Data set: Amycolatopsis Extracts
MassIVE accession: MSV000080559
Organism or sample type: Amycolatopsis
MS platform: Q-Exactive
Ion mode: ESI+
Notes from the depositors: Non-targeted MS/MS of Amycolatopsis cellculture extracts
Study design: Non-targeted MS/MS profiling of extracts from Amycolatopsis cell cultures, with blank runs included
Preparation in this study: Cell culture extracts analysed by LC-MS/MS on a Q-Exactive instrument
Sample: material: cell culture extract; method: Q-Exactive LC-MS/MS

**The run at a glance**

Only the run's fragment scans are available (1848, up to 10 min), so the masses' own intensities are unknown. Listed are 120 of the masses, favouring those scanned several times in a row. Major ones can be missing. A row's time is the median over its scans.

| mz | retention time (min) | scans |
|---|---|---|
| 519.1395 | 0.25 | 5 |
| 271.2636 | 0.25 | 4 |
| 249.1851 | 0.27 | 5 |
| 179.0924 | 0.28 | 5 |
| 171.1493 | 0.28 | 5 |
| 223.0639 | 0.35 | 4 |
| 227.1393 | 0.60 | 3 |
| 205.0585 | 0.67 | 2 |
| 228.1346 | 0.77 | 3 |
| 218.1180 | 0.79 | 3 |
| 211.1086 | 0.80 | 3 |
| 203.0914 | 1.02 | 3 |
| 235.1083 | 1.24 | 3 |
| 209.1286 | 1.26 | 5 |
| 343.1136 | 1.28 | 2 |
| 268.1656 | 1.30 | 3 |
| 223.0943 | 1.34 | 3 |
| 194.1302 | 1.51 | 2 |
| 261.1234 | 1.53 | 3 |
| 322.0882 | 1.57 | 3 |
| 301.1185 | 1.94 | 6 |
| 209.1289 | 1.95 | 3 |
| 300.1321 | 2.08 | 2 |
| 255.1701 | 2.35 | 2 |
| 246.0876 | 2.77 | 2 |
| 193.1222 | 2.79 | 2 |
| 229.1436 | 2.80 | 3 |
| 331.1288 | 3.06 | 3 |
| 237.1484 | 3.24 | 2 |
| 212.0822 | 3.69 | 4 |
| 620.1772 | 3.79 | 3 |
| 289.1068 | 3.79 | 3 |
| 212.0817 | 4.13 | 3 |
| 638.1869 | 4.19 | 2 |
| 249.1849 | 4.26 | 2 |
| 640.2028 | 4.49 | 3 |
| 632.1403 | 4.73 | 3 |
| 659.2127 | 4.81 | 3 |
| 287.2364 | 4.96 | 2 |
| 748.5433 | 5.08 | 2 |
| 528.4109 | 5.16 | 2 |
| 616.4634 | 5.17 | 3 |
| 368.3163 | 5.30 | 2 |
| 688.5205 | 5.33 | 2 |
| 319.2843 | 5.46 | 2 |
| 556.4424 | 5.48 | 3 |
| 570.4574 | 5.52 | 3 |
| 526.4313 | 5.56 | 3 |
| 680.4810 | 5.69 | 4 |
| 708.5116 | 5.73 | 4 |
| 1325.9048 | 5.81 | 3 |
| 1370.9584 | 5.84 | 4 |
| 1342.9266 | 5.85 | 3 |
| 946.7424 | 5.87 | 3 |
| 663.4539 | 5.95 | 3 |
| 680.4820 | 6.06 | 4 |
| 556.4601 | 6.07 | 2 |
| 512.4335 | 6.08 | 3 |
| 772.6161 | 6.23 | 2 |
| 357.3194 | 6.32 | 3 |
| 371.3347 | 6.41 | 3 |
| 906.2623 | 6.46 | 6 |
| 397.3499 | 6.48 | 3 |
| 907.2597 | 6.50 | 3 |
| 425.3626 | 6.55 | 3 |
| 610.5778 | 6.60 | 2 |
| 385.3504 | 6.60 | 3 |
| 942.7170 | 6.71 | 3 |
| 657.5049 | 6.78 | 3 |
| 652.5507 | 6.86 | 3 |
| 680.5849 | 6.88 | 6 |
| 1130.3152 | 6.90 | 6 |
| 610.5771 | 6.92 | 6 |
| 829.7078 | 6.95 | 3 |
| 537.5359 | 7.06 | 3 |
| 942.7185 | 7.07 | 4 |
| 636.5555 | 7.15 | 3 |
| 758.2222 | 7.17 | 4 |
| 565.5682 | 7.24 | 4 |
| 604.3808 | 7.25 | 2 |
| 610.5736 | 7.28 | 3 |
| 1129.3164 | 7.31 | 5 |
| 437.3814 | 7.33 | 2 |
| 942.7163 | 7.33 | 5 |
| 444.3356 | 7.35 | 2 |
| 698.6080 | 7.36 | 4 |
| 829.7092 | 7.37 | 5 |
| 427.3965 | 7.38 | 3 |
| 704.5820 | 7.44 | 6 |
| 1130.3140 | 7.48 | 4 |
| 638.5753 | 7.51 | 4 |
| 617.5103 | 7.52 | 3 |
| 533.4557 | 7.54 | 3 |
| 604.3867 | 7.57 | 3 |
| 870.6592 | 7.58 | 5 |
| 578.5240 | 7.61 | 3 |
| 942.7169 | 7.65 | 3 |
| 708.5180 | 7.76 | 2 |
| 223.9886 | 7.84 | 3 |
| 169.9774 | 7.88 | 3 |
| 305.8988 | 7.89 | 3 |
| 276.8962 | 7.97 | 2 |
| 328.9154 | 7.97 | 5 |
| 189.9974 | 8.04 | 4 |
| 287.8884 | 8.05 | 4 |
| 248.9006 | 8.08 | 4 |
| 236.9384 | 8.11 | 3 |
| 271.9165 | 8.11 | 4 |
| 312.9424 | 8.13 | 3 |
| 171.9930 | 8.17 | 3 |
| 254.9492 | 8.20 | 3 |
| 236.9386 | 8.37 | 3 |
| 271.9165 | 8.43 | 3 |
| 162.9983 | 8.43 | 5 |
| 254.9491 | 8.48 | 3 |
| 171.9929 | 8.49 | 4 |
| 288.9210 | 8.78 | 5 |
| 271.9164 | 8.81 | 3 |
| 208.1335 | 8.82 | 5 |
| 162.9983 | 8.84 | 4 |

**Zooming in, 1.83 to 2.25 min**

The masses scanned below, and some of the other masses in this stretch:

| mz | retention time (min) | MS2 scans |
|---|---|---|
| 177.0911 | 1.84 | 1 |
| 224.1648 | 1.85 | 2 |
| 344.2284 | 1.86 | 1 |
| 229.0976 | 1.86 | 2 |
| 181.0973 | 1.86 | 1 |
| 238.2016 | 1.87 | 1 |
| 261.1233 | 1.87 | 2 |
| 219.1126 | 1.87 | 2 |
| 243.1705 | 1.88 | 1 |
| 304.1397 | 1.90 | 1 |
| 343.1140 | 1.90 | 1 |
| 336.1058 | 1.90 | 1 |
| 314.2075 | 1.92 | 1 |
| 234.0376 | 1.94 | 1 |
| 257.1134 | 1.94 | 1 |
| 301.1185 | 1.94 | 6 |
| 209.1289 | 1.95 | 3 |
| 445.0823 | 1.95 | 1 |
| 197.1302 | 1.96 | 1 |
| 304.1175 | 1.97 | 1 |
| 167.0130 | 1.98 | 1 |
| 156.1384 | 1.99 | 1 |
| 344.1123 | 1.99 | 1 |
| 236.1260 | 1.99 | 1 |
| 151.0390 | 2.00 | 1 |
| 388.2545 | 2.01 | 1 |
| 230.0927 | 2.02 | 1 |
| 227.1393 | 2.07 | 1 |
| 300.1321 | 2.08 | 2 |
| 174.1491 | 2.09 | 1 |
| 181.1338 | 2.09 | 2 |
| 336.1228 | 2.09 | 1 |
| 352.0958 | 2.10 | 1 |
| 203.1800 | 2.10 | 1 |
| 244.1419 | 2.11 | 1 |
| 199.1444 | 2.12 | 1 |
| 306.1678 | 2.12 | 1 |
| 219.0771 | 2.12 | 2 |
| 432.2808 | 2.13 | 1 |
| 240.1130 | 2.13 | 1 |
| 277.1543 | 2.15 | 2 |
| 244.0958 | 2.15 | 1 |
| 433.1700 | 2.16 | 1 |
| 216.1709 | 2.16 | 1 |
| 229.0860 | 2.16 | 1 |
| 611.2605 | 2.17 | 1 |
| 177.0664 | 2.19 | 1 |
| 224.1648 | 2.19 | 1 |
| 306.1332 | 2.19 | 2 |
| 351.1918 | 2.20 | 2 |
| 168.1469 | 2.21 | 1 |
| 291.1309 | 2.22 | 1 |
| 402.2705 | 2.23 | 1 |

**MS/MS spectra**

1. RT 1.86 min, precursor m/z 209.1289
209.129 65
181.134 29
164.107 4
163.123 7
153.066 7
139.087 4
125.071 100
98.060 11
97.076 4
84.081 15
The ion is C11H17N2O2+. Likely class: Carboxylic acids and derivatives.
Annotated peaks: 84.081 C5H10N+; 97.076 C5H9N2+; 98.060 C5H8NO+; 125.071 C6H9N2O+; 139.087 C7H11N2O+; 153.066 C7H9N2O2+; 163.123 C10H15N2+; 164.107 C10H14NO+; 181.134 C10H17N2O+; 209.129 C11H17N2O2+ precursor

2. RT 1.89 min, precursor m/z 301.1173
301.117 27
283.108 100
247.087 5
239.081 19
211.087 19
[M+H]+ of C16H16N2O4; best candidate, uncertain: 3,4,5-trihydroxy-1-(9H-pyrido[3,4-b]indol-1-yl)pentan-1-one, O=C(CC(O)C(O)CO)c1nccc2c1[nH]c1ccccc12. Likely class: Harmala alkaloids.
Annotated peaks: 211.087 C13H11N2O+; 239.081 C14H11N2O2+; 247.087 C16H11N2O+; 283.108 C16H15N2O3+; 301.117 C16H17N2O4+ precursor
Structure candidates for C16H16N2O4 [M+H]+, most likely first: 64% 3,4,5-trihydroxy-1-(9H-pyrido[3,4-b]indol-1-yl)pentan-1-one, O=C(CC(O)C(O)CO)c1nccc2c1[nH]c1ccccc12; 3% 3,4,5-trihydroxy-2-(9H-pyrido[3,4-b]indol-1-yl)pentanal, O=CC(c1nccc2c1[nH]c1ccccc12)C(O)C(O)CO; 33% none of these

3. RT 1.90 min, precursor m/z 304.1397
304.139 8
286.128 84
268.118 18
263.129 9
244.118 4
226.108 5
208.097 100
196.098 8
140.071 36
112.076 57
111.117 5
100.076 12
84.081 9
C13H22NO7+; most likely C13H21NO7 as [M+H]+. No structure assigned.
Annotated peaks: 84.081 C5H10N+; 100.076 C5H10NO+; 111.117 C8H15+; 112.076 C6H10NO+; 140.071 C7H10NO2+; 196.098 C10H14NO3+; 208.097 C11H14NO3+; 226.108 C11H16NO4+; 244.118 C11H18NO5+; 268.118 C13H18NO5+; 286.128 C13H20NO6+; 304.139 C13H22NO7+ precursor

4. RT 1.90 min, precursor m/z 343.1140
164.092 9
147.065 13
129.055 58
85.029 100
C14H19N2O8+; most likely C14H15NO8 as [M+NH4]+. No structure assigned.
Annotated peaks: 85.029 C4H5O2+; 129.055 C6H9O3+; 147.065 C6H11O4+; 164.092 C6H14NO4+
Structure candidates for C14H15NO8 [M+NH4]+, most likely first: 27% CC1OC(Oc2cccc3c(=O)[nH]c(=O)oc23)C(O)C(O)C1O; 73% none of these

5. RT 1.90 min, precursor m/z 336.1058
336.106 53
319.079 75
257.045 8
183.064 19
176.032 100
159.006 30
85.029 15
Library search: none. Ranked ion formulas (unconfirmed): C14H19NNaO7+ 0.58. If right, neutral C14H19NO7, [M+Na]+. If C14H19NNaO7+: assigned product ions: 319.079 C14H16NaO7+, 183.064 C7H12NaO4+, 176.032 C7H7NNaO3+, 159.006 C7H4NaO3+, 85.029 C4H5O2+. Losses from the precursor: NH3 to 319.079.

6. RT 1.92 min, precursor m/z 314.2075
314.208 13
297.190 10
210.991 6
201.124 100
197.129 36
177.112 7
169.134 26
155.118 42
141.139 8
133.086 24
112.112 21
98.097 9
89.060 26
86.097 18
The ion is C15H28N3O4+. Likely class: Carboxylic acids and derivatives.
Annotated peaks: 86.097 C5H12N+; 98.097 C6H12N+; 112.112 C7H14N+; 141.139 C8H17N2+; 155.118 C8H15N2O+; 169.134 C9H17N2O+; 197.129 C10H17N2O2+; 201.124 C9H17N2O3+; 314.208 C15H28N3O4+ precursor

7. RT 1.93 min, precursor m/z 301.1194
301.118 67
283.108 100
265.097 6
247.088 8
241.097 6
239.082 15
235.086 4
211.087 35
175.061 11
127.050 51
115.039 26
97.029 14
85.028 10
[M+H]+ of C16H16N2O4; best candidate, uncertain: 3,4,5-trihydroxy-1-(9H-pyrido[3,4-b]indol-1-yl)pentan-1-one, O=C(CC(O)C(O)CO)c1nccc2c1[nH]c1ccccc12. Likely class: Harmala alkaloids.
Annotated peaks: 85.028 C4H5O2+; 97.029 C5H5O2+; 115.039 C5H7O3+; 127.050 C5H7N2O2+; 211.087 C13H11N2O+; 235.086 C15H11N2O+; 239.082 C14H11N2O2+; 241.097 C14H13N2O2+; 247.088 C16H11N2O+; 265.097 C16H13N2O2+; 283.108 C16H15N2O3+; 301.118 C16H17N2O4+ precursor
Structure candidates for C16H16N2O4 [M+H]+, most likely first: 58% 3,4,5-trihydroxy-1-(9H-pyrido[3,4-b]indol-1-yl)pentan-1-one, O=C(CC(O)C(O)CO)c1nccc2c1[nH]c1ccccc12; 3% 3,4,5-trihydroxy-2-(9H-pyrido[3,4-b]indol-1-yl)pentanal, O=CC(c1nccc2c1[nH]c1ccccc12)C(O)C(O)CO; 39% none of these

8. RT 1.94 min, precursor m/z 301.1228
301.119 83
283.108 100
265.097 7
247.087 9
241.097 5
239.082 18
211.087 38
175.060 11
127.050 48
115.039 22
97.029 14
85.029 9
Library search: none. No formula scored well. Small ions: 127.050 C5H7N2O2+, 115.039 C5H7O3+, 85.029 C4H5O2+.

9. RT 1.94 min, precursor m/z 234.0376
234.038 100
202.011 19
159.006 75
C9H9NNaO5+; most likely C9H9NO5 as [M+Na]+. No structure assigned. Likely class: Benzene and substituted derivatives.
Annotated peaks: 159.006 C7H4NaO3+; 202.011 C8H5NNaO4+; 234.038 C9H9NNaO5+ precursor
Structure candidates for C9H9NO5 [M+Na]+, most likely first: 13% COC(=O)NC(=O)c1cccc(O)c1O (in silico); 87% none of these

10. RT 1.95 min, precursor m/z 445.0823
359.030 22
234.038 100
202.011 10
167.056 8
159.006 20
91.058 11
C18H18N2NaO10+; most likely C9H9NO5 as [2M+Na]+. No structure assigned. Another ion of the same compound would help confirm this.
Annotated peaks: 159.006 C7H4NaO3+; 167.056 C5H11O6+; 202.011 C8H5NNaO4+; 234.038 C9H9NNaO5+

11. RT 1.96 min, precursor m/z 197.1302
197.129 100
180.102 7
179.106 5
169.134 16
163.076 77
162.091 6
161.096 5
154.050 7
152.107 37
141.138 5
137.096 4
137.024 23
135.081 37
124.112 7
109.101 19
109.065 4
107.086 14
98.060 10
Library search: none. No formula scored well. Small ions: 124.112 C8H14N+, 109.101 C8H13+, 107.086 C8H11+.

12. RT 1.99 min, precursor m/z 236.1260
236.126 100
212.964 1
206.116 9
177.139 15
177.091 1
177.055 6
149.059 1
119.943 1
Tentative composition C11H19NNaO3+. Another ion of the same compound would help confirm this.

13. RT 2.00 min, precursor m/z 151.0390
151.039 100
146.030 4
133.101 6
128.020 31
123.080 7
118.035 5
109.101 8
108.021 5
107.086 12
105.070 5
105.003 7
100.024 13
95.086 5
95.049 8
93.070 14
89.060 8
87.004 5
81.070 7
The ion is C8H7O3+. This scan alone may not settle the call.

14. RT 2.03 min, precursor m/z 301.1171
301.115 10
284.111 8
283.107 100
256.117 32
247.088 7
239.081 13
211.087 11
[M+H]+ of C16H16N2O4; best candidate, uncertain: 3,4,5-trihydroxy-1-(9H-pyrido[3,4-b]indol-1-yl)pentan-1-one, O=C(CC(O)C(O)CO)c1nccc2c1[nH]c1ccccc12. Likely class: Harmala alkaloids.
Annotated peaks: 211.087 C13H11N2O+; 239.081 C14H11N2O2+; 247.088 C16H11N2O+; 283.107 C16H15N2O3+; 301.115 C16H17N2O4+ precursor
Structure candidates for C16H16N2O4 [M+H]+, most likely first: 61% 3,4,5-trihydroxy-1-(9H-pyrido[3,4-b]indol-1-yl)pentan-1-one, O=C(CC(O)C(O)CO)c1nccc2c1[nH]c1ccccc12; 3% 3,4,5-trihydroxy-2-(9H-pyrido[3,4-b]indol-1-yl)pentanal, O=CC(c1nccc2c1[nH]c1ccccc12)C(O)C(O)CO; 36% none of these

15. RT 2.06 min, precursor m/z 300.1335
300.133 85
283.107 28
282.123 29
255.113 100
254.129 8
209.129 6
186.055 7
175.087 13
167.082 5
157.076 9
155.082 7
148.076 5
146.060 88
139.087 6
C16H18N3O3+; most likely C16H17N3O3 as [M+H]+. No structure assigned.
Annotated peaks: 139.087 C7H11N2O+; 146.060 C9H8NO+; 148.076 C9H10NO+; 155.082 C7H11N2O2+; 157.076 C10H9N2+; 167.082 C8H11N2O2+; 175.087 C10H11N2O+; 186.055 C11H8NO2+; 254.129 C15H16N3O+; 255.113 C15H15N2O2+; 282.123 C16H16N3O2+; 283.107 C16H15N2O3+; 300.133 C16H18N3O3+ precursor
Structure candidates for C16H17N3O3 [M+H]+, most likely first: 50% O=C1C2CC3(O)c4ccccc4NC3N2C(=O)C2CCCN12; 4% O=C1C(CC23OC2Nc2ccccc23)N=C(O)C2CCCN12 (in silico); 46% none of these

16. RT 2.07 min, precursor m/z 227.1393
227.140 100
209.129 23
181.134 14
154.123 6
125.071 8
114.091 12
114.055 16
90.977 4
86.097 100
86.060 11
C11H19N2O3+; most likely C11H18N2O3 as [M+H]+. No structure assigned. Likely class: Carboxylic acids and derivatives.
Annotated peaks: 86.060 C4H8NO+; 86.097 C5H12N+; 114.055 C5H8NO2+; 114.091 C6H12NO+; 125.071 C6H9N2O+; 154.123 C9H16NO+; 181.134 C10H17N2O+; 209.129 C11H17N2O2+; 227.140 C11H19N2O3+ precursor
Structure candidates for C11H18N2O3 [M+H]+, most likely first: 7% CC(C)CC1NC(=O)C2C(O)CCN2C1=O; 6% cyclo(L-Leu-L-4-Hyp), CC(C)CC1NC(=O)C2CC(O)CN2C1=O; 4% CC(C)CC1N=C(O)C2CCC(O)N2C1=O; 83% none of these

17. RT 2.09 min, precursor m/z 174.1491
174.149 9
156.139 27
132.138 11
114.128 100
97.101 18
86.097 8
C9H20NO2+; most likely C9H19NO2 as [M+H]+. No structure assigned.
Annotated peaks: 86.097 C5H12N+; 97.101 C7H13+; 114.128 C7H16N+; 132.138 C7H18NO+; 156.139 C9H18NO+; 174.149 C9H20NO2+ precursor
Structure candidates for C9H19NO2 [M+H]+, most likely first: 7% Imagabalin, CCCC(C)CC(N)CC(=O)O; 5% N-(7-hydroxyheptyl)acetamide, CC(=O)NCCCCCCCO; 88% none of these

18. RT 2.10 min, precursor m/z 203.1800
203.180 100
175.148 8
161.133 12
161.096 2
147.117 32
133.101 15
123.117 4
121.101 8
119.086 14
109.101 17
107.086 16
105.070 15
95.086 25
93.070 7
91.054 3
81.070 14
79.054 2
The ion is C15H23+.
Annotated peaks: 79.054 C6H7+; 81.070 C6H9+; 91.054 C7H7+; 93.070 C7H9+; 95.086 C7H11+; 105.070 C8H9+; 107.086 C8H11+; 109.101 C8H13+; 119.086 C9H11+; 121.101 C9H13+; 123.117 C9H15+; 133.101 C10H13+; 147.117 C11H15+; 161.133 C12H17+; 175.148 C13H19+; 203.180 C15H23+ precursor

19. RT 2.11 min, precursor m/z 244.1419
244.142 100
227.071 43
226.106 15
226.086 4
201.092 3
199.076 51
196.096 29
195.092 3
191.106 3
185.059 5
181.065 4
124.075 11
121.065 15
The ion is C12H19N3NaO+. Another ion of the same compound would help confirm this.

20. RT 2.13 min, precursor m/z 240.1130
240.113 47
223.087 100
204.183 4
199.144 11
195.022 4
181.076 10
C14H14N3O+; most likely C14H13N3O as [M+H]+. No structure assigned.
Annotated peaks: 181.076 C12H9N2+; 223.087 C14H11N2O+; 240.113 C14H14N3O+ precursor
Structure candidates for C14H13N3O [M+H]+, most likely first: 18% NC(=O)CCc1nccc2c1[nH]c1ccccc12 (in silico); 82% none of these

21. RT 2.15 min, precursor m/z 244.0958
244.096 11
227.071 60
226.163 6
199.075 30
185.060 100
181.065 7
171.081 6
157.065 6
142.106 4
Tentative composition C12H15NNaO3+. Another ion of the same compound would help confirm this.
Annotated peaks: 157.065 C11H9O+; 171.081 C12H11O+; 185.060 C12H9O2+; 244.096 C12H15NNaO3+ precursor

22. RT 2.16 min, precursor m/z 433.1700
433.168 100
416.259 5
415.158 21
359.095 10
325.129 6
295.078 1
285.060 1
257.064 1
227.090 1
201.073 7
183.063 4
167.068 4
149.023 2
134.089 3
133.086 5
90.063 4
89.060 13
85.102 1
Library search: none. Ranked ion formulas (unconfirmed): C17H30NaO11+ 0.50. If right, neutral C17H30O11, [M+Na]+. If C17H30NaO11+: peaks explained: 415.158 C17H28NaO10+, 359.095 C13H20NaO10+, 325.129 C16H21O7+, 285.060 C10H14NaO8+, 257.064 C9H14NaO7+, 227.090 C9H16NaO5+, 201.073 C7H14NaO5+, 183.063 C7H12NaO4+, 167.068 C7H12NaO3+, 149.023 C8H5O3+, 133.086 C6H13O3+, 89.060 C4H9O2+, 85.102 C6H13+. Losses from the precursor: H2O to 415.158.

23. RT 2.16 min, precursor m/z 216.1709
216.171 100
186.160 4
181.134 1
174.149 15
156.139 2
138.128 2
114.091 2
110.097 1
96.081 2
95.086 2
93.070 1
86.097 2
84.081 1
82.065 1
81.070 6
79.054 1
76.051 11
C10H22N3O2+; most likely C10H21N3O2 as [M+H]+. No structure assigned.
Annotated peaks: 79.054 C6H7+; 81.070 C6H9+; 82.065 C5H8N+; 84.081 C5H10N+; 86.097 C5H12N+; 93.070 C7H9+; 95.086 C7H11+; 96.081 C6H10N+; 110.097 C7H12N+; 114.091 C6H12NO+; 138.128 C9H16N+; 156.139 C9H18NO+; 174.149 C9H20NO2+; 181.134 C10H17N2O+; 186.160 C9H20N3O+; 216.171 C10H22N3O2+ precursor

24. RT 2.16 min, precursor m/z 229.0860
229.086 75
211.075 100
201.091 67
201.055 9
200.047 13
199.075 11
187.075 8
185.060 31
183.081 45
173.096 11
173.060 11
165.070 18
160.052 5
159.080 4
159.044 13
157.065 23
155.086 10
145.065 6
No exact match. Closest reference: 8-hydroxy-3-(4-oxopentyl)-3,4-dihydroisochromen-1-one, CC(=O)CCCC1Cc2cccc(O)c2C(=O)O1 ([M+H-2H2O]+ 213.0910), shifted by +15.9949 (+O). That gives C14H13O3+. The link is tentative.
Annotated peaks: 145.065 C10H9O+; 157.065 C11H9O+; 159.080 C11H11O+; 165.070 C13H9+; 173.060 C11H9O2+; 173.096 C12H13O+; 183.081 C13H11O+; 185.060 C12H9O2+; 187.075 C12H11O2+; 199.075 C13H11O2+; 201.091 C13H13O2+; 211.075 C14H11O2+; 229.086 C14H13O3+ precursor

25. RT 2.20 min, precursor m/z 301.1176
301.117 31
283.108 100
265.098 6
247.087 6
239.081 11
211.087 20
[M+H]+ of C16H16N2O4; best candidate, uncertain: 3,4,5-trihydroxy-1-(9H-pyrido[3,4-b]indol-1-yl)pentan-1-one, O=C(CC(O)C(O)CO)c1nccc2c1[nH]c1ccccc12.
Annotated peaks: 211.087 C13H11N2O+; 239.081 C14H11N2O2+; 247.087 C16H11N2O+; 265.098 C16H13N2O2+; 283.108 C16H15N2O3+; 301.117 C16H17N2O4+ precursor
Structure candidates for C16H16N2O4 [M+H]+, most likely first: 64% 3,4,5-trihydroxy-1-(9H-pyrido[3,4-b]indol-1-yl)pentan-1-one, O=C(CC(O)C(O)CO)c1nccc2c1[nH]c1ccccc12; 3% 3,4,5-trihydroxy-2-(9H-pyrido[3,4-b]indol-1-yl)pentanal, O=CC(c1nccc2c1[nH]c1ccccc12)C(O)C(O)CO; 33% none of these

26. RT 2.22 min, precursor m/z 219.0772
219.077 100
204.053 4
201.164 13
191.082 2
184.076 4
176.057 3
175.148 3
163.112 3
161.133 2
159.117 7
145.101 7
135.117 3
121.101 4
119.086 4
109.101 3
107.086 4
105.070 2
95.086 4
Tentative composition C11H11N2O3+. This scan alone may not settle the call.

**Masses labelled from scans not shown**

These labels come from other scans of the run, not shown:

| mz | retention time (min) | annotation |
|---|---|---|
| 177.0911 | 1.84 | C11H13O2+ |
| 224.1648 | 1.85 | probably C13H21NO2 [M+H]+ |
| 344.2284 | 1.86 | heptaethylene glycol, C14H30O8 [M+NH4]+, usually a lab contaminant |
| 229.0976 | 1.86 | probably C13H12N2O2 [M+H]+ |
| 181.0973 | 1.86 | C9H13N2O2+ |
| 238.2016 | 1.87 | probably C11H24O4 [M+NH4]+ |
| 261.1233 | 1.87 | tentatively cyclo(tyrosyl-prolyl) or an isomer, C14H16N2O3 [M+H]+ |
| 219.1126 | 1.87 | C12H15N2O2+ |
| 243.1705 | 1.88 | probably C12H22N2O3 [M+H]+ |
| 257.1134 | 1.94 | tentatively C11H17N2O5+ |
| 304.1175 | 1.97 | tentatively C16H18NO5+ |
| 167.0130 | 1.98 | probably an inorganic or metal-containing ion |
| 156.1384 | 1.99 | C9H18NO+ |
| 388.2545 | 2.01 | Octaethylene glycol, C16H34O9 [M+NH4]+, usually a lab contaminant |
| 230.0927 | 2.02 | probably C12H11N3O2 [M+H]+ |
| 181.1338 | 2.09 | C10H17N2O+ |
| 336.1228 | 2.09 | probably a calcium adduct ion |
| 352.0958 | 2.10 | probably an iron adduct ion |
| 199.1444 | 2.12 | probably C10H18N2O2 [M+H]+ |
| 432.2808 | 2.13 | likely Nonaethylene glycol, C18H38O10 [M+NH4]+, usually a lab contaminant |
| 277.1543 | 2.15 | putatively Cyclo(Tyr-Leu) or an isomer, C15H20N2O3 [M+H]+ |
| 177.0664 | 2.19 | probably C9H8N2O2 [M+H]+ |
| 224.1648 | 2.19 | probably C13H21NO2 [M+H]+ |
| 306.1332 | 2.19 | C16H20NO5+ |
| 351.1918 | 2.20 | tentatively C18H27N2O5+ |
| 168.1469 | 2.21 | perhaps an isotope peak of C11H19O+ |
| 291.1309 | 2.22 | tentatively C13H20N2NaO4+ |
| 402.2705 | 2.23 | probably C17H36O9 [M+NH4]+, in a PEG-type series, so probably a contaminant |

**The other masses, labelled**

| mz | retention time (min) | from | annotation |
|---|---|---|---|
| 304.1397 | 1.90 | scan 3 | probably C13H21NO7 [M+H]+ |
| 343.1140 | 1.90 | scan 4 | probably C14H15NO8 [M+NH4]+ |
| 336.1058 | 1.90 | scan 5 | not assigned |
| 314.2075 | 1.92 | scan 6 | C15H28N3O4+ |
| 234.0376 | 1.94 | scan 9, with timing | probably [M+Na]+ of the molecule that gives 445.0823 (C9H9NO5) |
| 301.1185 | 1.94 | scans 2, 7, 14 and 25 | tentatively 3,4,5-trihydroxy-1-(9H-pyrido[3,4-b]indol-1-yl)pentan-1-one, C16H16N2O4 [M+H]+ |
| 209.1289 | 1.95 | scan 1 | C11H17N2O2+ |
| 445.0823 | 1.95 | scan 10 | probably C9H9NO5 [2M+Na]+ |
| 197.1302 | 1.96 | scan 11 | not assigned |
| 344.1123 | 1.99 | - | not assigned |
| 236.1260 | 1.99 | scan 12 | tentatively C11H19NNaO3+ |
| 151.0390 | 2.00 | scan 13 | probably C8H7O3+ |
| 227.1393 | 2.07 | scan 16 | probably C11H18N2O3 [M+H]+ |
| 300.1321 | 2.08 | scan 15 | probably C16H17N3O3 [M+H]+ |
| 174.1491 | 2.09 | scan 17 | probably C9H19NO2 [M+H]+ |
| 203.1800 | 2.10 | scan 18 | C15H23+ |
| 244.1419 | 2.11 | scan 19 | probably C12H19N3NaO+ |
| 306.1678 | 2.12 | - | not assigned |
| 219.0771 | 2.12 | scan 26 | tentatively C11H11N2O3+ |
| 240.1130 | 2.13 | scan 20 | probably C14H13N3O [M+H]+ |
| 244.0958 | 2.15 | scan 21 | tentatively C12H15NNaO3+ |
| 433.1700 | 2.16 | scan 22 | not assigned |
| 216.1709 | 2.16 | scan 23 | probably C10H21N3O2 [M+H]+ |
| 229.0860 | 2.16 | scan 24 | C14H13O3+ |
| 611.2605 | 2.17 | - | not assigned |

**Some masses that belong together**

- At 1.95 min, 2 masses probably come from one molecule, C9H9NO5: 445.0823 [2M+Na]+ and 234.0376 [M+Na]+.